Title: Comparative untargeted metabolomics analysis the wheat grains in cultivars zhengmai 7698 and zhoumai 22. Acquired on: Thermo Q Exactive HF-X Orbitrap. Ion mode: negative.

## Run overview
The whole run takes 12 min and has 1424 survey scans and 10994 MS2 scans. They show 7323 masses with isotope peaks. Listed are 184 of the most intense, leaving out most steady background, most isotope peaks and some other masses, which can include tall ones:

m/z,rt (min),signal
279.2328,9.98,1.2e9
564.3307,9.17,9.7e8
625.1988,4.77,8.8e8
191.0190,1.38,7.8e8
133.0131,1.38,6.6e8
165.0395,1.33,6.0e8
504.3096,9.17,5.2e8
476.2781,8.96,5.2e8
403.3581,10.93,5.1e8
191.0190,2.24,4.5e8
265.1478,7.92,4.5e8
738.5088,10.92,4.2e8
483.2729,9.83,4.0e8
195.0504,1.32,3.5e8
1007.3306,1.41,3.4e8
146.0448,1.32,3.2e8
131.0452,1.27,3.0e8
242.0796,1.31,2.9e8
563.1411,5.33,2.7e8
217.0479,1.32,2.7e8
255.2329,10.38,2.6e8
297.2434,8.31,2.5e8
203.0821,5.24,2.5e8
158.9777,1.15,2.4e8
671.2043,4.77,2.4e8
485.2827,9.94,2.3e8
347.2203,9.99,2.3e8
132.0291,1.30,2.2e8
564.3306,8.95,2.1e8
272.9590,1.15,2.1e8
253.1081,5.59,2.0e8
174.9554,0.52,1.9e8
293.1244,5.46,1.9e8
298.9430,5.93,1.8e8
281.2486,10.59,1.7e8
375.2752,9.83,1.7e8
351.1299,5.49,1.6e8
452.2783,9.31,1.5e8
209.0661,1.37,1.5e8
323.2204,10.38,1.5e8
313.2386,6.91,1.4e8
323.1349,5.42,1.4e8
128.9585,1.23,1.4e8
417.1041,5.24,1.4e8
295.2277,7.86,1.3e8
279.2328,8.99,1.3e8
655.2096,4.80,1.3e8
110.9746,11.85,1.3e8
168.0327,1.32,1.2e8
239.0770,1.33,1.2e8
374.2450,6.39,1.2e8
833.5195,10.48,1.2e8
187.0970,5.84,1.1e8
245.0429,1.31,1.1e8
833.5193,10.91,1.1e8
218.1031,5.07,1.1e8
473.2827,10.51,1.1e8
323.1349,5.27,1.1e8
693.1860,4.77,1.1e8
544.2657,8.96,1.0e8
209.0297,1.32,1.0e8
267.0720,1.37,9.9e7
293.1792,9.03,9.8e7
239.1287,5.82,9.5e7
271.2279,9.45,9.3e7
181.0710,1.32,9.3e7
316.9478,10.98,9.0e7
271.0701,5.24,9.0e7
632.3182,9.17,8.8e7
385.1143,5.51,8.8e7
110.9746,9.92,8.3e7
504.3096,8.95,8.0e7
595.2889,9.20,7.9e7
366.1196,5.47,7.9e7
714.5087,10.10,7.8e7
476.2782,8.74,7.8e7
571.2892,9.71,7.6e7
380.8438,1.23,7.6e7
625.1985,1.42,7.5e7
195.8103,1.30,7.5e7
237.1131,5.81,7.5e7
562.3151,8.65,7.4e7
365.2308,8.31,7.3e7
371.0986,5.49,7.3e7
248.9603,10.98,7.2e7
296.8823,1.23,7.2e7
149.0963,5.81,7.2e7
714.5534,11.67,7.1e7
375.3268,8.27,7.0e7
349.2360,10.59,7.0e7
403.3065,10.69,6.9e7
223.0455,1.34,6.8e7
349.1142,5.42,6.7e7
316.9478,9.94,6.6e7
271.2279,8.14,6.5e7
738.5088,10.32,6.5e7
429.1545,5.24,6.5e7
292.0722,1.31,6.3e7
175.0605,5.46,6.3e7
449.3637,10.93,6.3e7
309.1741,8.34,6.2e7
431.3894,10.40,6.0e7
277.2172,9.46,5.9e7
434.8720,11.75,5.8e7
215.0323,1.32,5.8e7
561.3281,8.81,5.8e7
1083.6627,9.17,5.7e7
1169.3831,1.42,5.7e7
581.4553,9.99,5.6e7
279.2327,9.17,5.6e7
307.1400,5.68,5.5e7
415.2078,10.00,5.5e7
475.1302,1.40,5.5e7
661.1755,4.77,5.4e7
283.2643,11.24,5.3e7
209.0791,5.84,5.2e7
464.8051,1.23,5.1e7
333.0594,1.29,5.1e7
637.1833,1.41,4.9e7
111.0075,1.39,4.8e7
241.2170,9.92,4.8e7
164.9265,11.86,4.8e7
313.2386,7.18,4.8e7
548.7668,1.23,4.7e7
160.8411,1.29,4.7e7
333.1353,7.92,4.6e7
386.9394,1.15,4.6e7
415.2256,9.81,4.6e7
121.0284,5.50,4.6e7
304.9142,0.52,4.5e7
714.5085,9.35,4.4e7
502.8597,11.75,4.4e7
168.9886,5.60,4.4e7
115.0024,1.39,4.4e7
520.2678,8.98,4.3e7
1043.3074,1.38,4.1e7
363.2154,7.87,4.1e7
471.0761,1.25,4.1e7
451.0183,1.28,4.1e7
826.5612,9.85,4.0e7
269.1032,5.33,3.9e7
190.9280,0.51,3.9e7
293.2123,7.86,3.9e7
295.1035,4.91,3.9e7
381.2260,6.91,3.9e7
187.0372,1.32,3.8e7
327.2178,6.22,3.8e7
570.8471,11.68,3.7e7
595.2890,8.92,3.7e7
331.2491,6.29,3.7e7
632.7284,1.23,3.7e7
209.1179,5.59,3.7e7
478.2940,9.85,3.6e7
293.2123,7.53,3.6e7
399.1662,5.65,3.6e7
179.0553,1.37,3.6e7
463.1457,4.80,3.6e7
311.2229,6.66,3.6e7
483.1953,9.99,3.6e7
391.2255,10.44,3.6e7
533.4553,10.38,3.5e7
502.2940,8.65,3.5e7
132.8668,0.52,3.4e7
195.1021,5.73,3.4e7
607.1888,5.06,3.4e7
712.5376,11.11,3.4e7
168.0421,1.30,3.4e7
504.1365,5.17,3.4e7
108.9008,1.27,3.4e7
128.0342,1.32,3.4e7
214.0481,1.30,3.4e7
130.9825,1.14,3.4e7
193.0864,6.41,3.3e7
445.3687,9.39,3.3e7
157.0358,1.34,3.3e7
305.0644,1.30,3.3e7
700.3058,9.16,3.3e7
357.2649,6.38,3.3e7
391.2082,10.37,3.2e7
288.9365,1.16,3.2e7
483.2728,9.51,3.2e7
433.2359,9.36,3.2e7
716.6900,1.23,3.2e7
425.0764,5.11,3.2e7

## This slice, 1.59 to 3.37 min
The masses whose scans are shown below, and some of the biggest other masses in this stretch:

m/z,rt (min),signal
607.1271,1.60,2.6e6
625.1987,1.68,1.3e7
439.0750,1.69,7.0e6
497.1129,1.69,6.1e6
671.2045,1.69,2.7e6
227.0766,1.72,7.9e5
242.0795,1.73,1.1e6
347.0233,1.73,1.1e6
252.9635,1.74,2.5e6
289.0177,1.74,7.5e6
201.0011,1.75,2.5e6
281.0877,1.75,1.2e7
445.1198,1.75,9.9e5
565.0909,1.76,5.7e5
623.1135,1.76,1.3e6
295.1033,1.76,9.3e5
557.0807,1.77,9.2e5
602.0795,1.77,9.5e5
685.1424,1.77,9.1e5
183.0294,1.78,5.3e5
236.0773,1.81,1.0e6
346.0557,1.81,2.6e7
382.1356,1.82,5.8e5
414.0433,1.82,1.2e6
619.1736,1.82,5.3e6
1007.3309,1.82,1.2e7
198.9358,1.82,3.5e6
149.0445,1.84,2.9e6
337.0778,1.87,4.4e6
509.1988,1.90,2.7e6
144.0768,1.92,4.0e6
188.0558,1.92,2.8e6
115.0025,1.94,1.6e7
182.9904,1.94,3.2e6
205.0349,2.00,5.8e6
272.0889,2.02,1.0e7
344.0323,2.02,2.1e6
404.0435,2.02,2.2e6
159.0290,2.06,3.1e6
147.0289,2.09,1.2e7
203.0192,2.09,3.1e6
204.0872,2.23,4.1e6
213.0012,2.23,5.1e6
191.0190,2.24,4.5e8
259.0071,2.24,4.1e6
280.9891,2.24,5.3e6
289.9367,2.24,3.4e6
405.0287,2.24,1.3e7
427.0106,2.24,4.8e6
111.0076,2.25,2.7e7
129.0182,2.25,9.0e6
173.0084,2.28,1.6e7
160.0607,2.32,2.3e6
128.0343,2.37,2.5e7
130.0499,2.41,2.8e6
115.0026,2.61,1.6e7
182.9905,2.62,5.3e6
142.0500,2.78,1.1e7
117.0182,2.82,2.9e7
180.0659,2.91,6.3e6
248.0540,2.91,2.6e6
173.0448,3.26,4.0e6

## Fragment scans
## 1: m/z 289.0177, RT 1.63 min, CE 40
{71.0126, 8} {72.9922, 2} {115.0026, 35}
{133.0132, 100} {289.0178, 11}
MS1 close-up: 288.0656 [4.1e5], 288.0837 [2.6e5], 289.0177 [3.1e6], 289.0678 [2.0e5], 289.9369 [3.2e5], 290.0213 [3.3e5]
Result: Ion formula probably C10H9O10-.
Candidates for C10H10O10 [M-H]-, with the chance of each: O=CCC1(O)CC(=O)OC(C(=O)O)CC(=O)OOC1=O (0.10) | 1,4,7,10,13-pentaoxacyclopentadecane-2,5,8,11,14-pentone, O=C1COC(=O)COC(=O)COC(=O)COC(=O)CO1 (0.04) | other (0.86)
Peaks: 71.0126 C3H3O2- | 115.0026 C4H3O4- (C6H6O6 lost) | 133.0132 C4H5O5- (C6H4O5 lost) | 289.0178 precursor

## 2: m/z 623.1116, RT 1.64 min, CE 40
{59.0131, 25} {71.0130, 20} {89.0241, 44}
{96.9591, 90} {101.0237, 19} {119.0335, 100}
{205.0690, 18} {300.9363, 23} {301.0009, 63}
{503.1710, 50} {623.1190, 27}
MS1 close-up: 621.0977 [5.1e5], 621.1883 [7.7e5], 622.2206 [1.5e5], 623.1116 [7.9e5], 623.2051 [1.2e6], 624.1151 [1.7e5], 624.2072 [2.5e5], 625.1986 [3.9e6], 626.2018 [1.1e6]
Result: No confident formula. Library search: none. The spectrum may be mixed.

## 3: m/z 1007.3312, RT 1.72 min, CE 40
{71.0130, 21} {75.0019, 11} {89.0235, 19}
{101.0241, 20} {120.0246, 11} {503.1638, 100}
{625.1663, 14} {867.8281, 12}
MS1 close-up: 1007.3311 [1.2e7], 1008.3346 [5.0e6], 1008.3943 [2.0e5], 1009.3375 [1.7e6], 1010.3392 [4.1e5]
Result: Possibly a dimer of the ion at 503.1638. No confident formula. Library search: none.

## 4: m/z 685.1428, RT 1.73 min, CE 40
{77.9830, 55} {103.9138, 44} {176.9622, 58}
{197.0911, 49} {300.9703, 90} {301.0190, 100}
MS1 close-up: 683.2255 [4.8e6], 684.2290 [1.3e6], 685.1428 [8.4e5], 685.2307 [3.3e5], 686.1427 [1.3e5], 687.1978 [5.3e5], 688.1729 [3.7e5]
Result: Likely inorganic or metal-containing ion.

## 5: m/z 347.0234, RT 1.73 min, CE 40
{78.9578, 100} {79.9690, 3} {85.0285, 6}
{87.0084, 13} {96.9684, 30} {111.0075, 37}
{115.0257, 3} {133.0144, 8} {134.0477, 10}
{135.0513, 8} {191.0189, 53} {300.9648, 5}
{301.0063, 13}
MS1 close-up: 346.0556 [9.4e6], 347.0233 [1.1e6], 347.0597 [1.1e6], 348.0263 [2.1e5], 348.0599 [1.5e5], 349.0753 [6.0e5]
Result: Probably not a sample metabolite as such: magnesium adduct ion, MgC8H16O11Cl-.

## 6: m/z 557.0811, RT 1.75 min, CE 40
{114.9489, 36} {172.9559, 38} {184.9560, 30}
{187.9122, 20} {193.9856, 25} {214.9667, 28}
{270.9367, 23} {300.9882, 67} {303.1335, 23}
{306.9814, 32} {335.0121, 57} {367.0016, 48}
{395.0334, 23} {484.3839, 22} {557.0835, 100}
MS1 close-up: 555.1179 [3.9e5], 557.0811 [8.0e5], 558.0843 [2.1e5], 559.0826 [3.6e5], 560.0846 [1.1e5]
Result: Likely inorganic or metal-containing ion. A better scan would help confirm this.

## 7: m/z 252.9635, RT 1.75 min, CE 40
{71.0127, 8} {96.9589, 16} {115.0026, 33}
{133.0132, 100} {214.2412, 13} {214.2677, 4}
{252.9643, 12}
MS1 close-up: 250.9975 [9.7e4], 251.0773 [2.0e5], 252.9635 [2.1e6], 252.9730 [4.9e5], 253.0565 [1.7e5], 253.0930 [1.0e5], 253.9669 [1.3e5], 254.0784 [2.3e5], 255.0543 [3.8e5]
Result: No confident formula. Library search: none.

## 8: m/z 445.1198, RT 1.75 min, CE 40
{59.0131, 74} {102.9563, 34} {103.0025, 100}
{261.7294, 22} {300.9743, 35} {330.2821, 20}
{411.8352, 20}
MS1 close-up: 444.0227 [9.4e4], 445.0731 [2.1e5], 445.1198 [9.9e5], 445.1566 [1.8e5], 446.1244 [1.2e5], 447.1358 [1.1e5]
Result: Ion formula probably C15H25O15-. A better scan would help confirm this.
Peaks: 59.0131 C2H3O2- | 103.0025 C3H3O4-

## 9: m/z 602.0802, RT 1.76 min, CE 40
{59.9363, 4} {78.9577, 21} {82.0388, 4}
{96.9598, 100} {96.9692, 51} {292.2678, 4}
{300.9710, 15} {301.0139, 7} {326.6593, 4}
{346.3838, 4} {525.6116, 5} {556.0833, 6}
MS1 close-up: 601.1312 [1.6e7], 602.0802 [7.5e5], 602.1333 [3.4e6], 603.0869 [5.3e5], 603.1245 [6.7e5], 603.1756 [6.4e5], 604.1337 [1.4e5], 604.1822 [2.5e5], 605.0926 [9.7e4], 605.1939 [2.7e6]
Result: Likely inorganic or metal-containing ion. The spectrum may be mixed.

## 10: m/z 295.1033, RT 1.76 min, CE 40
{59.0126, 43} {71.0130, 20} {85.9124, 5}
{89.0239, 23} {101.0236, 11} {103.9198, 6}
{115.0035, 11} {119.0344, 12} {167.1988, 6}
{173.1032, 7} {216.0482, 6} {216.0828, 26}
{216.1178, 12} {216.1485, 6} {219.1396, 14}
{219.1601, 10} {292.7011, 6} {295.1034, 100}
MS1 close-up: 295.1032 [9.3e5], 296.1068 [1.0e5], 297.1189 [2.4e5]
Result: No confident formula. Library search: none.

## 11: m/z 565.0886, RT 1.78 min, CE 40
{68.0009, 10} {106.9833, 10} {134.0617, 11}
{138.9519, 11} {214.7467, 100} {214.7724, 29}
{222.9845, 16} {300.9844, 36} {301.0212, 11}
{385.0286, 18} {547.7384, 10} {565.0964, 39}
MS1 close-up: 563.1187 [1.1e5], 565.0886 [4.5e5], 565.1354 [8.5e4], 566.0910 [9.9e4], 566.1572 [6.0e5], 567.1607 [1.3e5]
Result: Likely inorganic or metal-containing ion.

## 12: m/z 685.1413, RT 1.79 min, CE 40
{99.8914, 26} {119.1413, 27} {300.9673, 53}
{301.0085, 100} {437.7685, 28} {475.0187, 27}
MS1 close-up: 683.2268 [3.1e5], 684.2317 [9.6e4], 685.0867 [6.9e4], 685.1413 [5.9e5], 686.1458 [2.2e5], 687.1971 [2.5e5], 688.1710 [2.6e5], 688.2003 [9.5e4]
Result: Ion formula probably C32H29O17-. A better scan would help confirm this. Some main peaks are unassigned, so the spectrum may be mixed.

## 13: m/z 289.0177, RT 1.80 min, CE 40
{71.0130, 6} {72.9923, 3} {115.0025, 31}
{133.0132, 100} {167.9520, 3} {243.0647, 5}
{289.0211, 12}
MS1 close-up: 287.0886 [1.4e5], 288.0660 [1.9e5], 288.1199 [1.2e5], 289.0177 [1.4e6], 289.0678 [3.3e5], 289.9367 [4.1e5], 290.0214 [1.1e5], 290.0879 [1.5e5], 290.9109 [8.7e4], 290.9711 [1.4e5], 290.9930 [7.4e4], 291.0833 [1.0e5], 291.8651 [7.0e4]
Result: Ion formula probably C10H9O10-.
Candidates for C10H10O10 [M-H]-, with the chance of each: O=CCC1(O)CC(=O)OC(C(=O)O)CC(=O)OOC1=O (0.10) | 1,4,7,10,13-pentaoxacyclopentadecane-2,5,8,11,14-pentone, O=C1COC(=O)COC(=O)COC(=O)COC(=O)CO1 (0.04) | other (0.86)
Peaks: 71.0130 C3H3O2- | 115.0025 C4H3O4- (C6H6O6 lost) | 133.0132 C4H5O5- (C6H4O5 lost) | 289.0211 precursor

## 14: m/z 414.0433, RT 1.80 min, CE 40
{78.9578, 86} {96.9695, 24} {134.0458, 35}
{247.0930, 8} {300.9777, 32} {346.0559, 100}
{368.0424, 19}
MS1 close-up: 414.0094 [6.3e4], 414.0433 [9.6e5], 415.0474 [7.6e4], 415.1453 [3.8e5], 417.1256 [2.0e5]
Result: Ion formula C11H14N5NaO9P-; adduct and structure open. This ion alone may not settle the call.

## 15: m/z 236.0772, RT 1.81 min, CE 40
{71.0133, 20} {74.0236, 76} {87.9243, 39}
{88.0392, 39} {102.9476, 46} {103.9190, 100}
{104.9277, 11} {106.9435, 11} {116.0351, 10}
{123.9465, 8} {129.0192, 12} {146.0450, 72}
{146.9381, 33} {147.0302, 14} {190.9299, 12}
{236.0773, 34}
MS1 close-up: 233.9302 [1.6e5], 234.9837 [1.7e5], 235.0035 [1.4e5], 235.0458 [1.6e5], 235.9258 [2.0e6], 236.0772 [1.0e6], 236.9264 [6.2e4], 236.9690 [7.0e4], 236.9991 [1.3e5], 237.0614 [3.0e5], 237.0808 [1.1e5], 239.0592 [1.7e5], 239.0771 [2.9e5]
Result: Ion formula C8H14NO7-; adduct and structure open. A better scan would help confirm this. The spectrum may be mixed.

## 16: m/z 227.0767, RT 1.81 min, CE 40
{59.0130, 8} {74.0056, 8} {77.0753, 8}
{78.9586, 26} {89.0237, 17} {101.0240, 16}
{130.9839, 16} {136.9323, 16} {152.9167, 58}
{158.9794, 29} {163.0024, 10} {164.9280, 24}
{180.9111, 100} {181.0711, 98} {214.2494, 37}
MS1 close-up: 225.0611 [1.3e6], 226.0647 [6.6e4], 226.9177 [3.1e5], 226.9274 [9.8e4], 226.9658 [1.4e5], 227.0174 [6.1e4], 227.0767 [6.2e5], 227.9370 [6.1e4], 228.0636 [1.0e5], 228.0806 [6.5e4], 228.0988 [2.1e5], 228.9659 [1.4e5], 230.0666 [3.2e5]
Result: Ion formula C7H15O8-; adduct and structure open. Some main peaks are unassigned, so the spectrum may be mixed. The spectrum may be mixed.

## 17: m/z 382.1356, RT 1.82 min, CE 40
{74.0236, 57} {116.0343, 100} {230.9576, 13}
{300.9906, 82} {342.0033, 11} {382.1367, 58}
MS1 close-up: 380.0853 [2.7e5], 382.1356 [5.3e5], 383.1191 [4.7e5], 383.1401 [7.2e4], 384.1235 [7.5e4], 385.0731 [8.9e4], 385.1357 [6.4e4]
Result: No confident formula. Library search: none.

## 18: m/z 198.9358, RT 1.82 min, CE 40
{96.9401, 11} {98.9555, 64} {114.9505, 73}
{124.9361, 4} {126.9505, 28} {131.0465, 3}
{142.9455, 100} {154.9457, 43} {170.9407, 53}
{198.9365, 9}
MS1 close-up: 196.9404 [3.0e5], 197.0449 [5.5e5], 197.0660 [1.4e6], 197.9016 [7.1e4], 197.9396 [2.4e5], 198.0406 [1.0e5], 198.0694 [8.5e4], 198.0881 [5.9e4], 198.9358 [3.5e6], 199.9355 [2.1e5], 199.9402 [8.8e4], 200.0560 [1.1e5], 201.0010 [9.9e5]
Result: Likely inorganic or metal-containing ion.

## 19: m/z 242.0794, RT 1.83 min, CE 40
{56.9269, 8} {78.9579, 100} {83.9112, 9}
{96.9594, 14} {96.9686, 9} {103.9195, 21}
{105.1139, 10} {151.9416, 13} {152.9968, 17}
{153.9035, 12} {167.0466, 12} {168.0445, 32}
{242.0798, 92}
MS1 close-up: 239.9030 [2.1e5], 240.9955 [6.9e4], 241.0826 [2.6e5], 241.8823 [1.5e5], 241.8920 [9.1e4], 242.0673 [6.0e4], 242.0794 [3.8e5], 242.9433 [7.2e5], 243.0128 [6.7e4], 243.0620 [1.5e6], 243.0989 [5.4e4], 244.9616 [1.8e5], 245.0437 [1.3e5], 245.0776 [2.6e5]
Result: Precursor loses C2H5NO2 to 167.0466. No confident formula. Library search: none.

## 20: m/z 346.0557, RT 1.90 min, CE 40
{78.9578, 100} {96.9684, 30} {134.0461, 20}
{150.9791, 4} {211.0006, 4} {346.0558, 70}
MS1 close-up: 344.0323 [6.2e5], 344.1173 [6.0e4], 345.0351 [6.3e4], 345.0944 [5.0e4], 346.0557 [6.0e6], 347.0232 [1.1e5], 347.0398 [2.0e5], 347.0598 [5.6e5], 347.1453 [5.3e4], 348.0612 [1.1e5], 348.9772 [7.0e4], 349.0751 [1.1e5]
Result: Putatively adenosine 5'-monophosphate (C10H14N5O7P, [M-H]-): Nc1ncnc2c1ncn2C1OC(COP(=O)(O)O)C(O)C1O The spectrum does not separate it from 3'-AMP (Nc1ncnc2c1ncn2C1OC(CO)C(OP(=O)(O)O)C1O).
Peaks: 78.9578 O3P- | 96.9684 H2O4P- | 134.0461 C5H4N5- | 150.9791 C3H4O5P- (C7H9N5O2 lost) | 346.0558 precursor

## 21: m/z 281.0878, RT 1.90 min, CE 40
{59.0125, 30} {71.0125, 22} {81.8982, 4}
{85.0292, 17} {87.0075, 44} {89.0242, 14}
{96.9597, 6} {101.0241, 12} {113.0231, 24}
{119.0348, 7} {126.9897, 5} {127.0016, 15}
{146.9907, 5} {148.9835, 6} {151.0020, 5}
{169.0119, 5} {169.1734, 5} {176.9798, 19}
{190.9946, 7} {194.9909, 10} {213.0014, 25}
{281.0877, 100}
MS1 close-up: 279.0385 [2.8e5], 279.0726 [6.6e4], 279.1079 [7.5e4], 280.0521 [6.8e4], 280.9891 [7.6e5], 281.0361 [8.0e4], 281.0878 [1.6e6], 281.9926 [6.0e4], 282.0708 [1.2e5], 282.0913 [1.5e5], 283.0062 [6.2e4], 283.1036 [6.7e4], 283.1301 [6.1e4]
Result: Precursor loses C6H10O5 to 119.0348, C6H12O6 to 101.0241. No confident formula. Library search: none.

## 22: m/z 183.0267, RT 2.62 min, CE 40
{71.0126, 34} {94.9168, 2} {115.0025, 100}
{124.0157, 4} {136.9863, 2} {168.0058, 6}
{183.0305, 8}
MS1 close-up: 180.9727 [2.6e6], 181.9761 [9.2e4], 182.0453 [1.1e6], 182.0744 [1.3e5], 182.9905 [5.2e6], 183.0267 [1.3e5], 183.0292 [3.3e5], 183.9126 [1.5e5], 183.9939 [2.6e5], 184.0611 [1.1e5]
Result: Ion formula probably C6H8NaO5-. This ion alone may not settle the call. The spectrum may be mixed.
Peaks: 71.0126 C3H3O2- (C3H5NaO3 lost) | 115.0025 C4H3O4- (C2H5NaO lost)

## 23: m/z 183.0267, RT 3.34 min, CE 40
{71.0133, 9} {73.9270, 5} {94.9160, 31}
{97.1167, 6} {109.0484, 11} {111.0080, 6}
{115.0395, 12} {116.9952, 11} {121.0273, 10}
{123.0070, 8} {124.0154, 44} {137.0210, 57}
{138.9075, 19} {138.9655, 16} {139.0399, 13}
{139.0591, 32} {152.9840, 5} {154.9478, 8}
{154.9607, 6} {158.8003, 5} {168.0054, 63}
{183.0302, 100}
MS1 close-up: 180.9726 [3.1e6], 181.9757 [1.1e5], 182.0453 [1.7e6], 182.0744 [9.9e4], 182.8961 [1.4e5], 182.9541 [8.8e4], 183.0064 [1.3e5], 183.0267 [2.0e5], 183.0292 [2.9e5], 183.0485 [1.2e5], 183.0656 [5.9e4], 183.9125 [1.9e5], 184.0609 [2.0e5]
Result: Precursor loses CH2O2 to 137.0210. No confident formula. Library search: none. The spectrum may be mixed.

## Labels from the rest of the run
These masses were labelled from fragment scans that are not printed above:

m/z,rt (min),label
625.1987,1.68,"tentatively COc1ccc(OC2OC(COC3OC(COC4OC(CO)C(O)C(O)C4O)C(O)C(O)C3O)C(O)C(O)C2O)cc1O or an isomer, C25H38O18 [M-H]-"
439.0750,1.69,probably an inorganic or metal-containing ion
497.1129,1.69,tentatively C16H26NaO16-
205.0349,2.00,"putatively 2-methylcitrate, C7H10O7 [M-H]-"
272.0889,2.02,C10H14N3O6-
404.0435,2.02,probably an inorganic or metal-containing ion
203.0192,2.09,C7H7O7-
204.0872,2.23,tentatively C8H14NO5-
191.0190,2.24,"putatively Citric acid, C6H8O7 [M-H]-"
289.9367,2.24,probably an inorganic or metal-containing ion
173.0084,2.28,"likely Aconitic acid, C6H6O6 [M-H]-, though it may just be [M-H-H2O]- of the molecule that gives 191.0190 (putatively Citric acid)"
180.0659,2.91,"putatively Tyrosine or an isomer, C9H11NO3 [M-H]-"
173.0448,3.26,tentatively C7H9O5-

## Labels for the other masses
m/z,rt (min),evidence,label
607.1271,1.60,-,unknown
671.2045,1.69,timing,probably [M+HCOO]- of the molecule that gives 625.1987 (C25H38O18)
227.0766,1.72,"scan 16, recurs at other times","probably C7H15O8- (the spectrum may be mixed) (perhaps background, or a peak's tail)"
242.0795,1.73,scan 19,unknown
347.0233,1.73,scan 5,probably a magnesium adduct ion
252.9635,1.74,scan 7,unknown
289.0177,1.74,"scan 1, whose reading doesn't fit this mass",unknown
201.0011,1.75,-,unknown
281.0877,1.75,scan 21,unknown
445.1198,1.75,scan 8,tentatively C15H25O15-
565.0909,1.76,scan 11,probably an inorganic or metal-containing ion
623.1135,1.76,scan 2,unknown
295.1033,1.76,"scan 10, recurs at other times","unknown (perhaps background, or a peak's tail)"
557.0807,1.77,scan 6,probably an inorganic or metal-containing ion
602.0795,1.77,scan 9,probably an inorganic or metal-containing ion
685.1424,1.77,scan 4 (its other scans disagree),probably an inorganic or metal-containing ion
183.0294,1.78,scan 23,unknown
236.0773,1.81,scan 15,probably C8H14NO7- (the spectrum may be mixed)
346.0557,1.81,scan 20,"putatively adenosine 5'-monophosphate or an isomer, C10H14N5O7P [M-H]-"
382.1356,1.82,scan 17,unknown
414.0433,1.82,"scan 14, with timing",probably [M-H+HCOONa]- of the molecule that gives 346.0557 (putatively adenosine 5'-monophosphate or an isomer)
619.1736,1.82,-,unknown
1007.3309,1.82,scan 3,unknown
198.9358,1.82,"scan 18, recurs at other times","probably an inorganic or metal-containing ion (perhaps background, or a peak's tail)"
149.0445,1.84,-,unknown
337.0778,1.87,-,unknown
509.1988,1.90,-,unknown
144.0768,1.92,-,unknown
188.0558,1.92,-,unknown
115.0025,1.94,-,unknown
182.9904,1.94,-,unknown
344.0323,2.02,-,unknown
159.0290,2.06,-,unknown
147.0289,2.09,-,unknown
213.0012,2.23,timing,probably [M+Na-2H]- of the molecule that gives 191.0190 (putatively Citric acid)
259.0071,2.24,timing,probably [M-H+HCOONa]- of the molecule that gives 191.0190 (putatively Citric acid)
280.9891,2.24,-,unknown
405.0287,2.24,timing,probably [2M+Na-2H]- of the molecule that gives 191.0190 (putatively Citric acid)
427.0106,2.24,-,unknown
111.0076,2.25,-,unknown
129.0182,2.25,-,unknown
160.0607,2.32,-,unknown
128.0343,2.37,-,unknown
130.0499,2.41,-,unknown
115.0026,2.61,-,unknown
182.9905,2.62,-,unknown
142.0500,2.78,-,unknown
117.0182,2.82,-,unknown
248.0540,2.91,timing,probably [M-H+HCOONa]- of the molecule that gives 180.0659 (putatively Tyrosine or an isomer)

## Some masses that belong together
- At 1.68 min, 2 masses probably come from one molecule, tentatively COc1ccc(OC2OC(COC3OC(COC4OC(CO)C(O)C(O)C4O)C(O)C(O)C3O)C(O)C(O)C2O)cc1O or an isomer (C25H38O18): 625.1987 [M-H]- and 671.2045 [M+HCOO]-.
- At 1.81 min, 2 masses probably come from one molecule, putatively adenosine 5'-monophosphate or an isomer (C10H14N5O7P): 346.0557 [M-H]- and 414.0433 [M-H+HCOONa]-.
- At 2.24 min, 4 masses probably come from one molecule, putatively Citric acid (C6H8O7): 191.0190 [M-H]-, 213.0012 [M+Na-2H]-, 259.0071 [M-H+HCOONa]- and 405.0287 [2M+Na-2H]-.
- At 2.91 min, 2 masses probably come from one molecule, putatively Tyrosine or an isomer (C9H11NO3): 180.0659 [M-H]- and 248.0540 [M-H+HCOONa]-.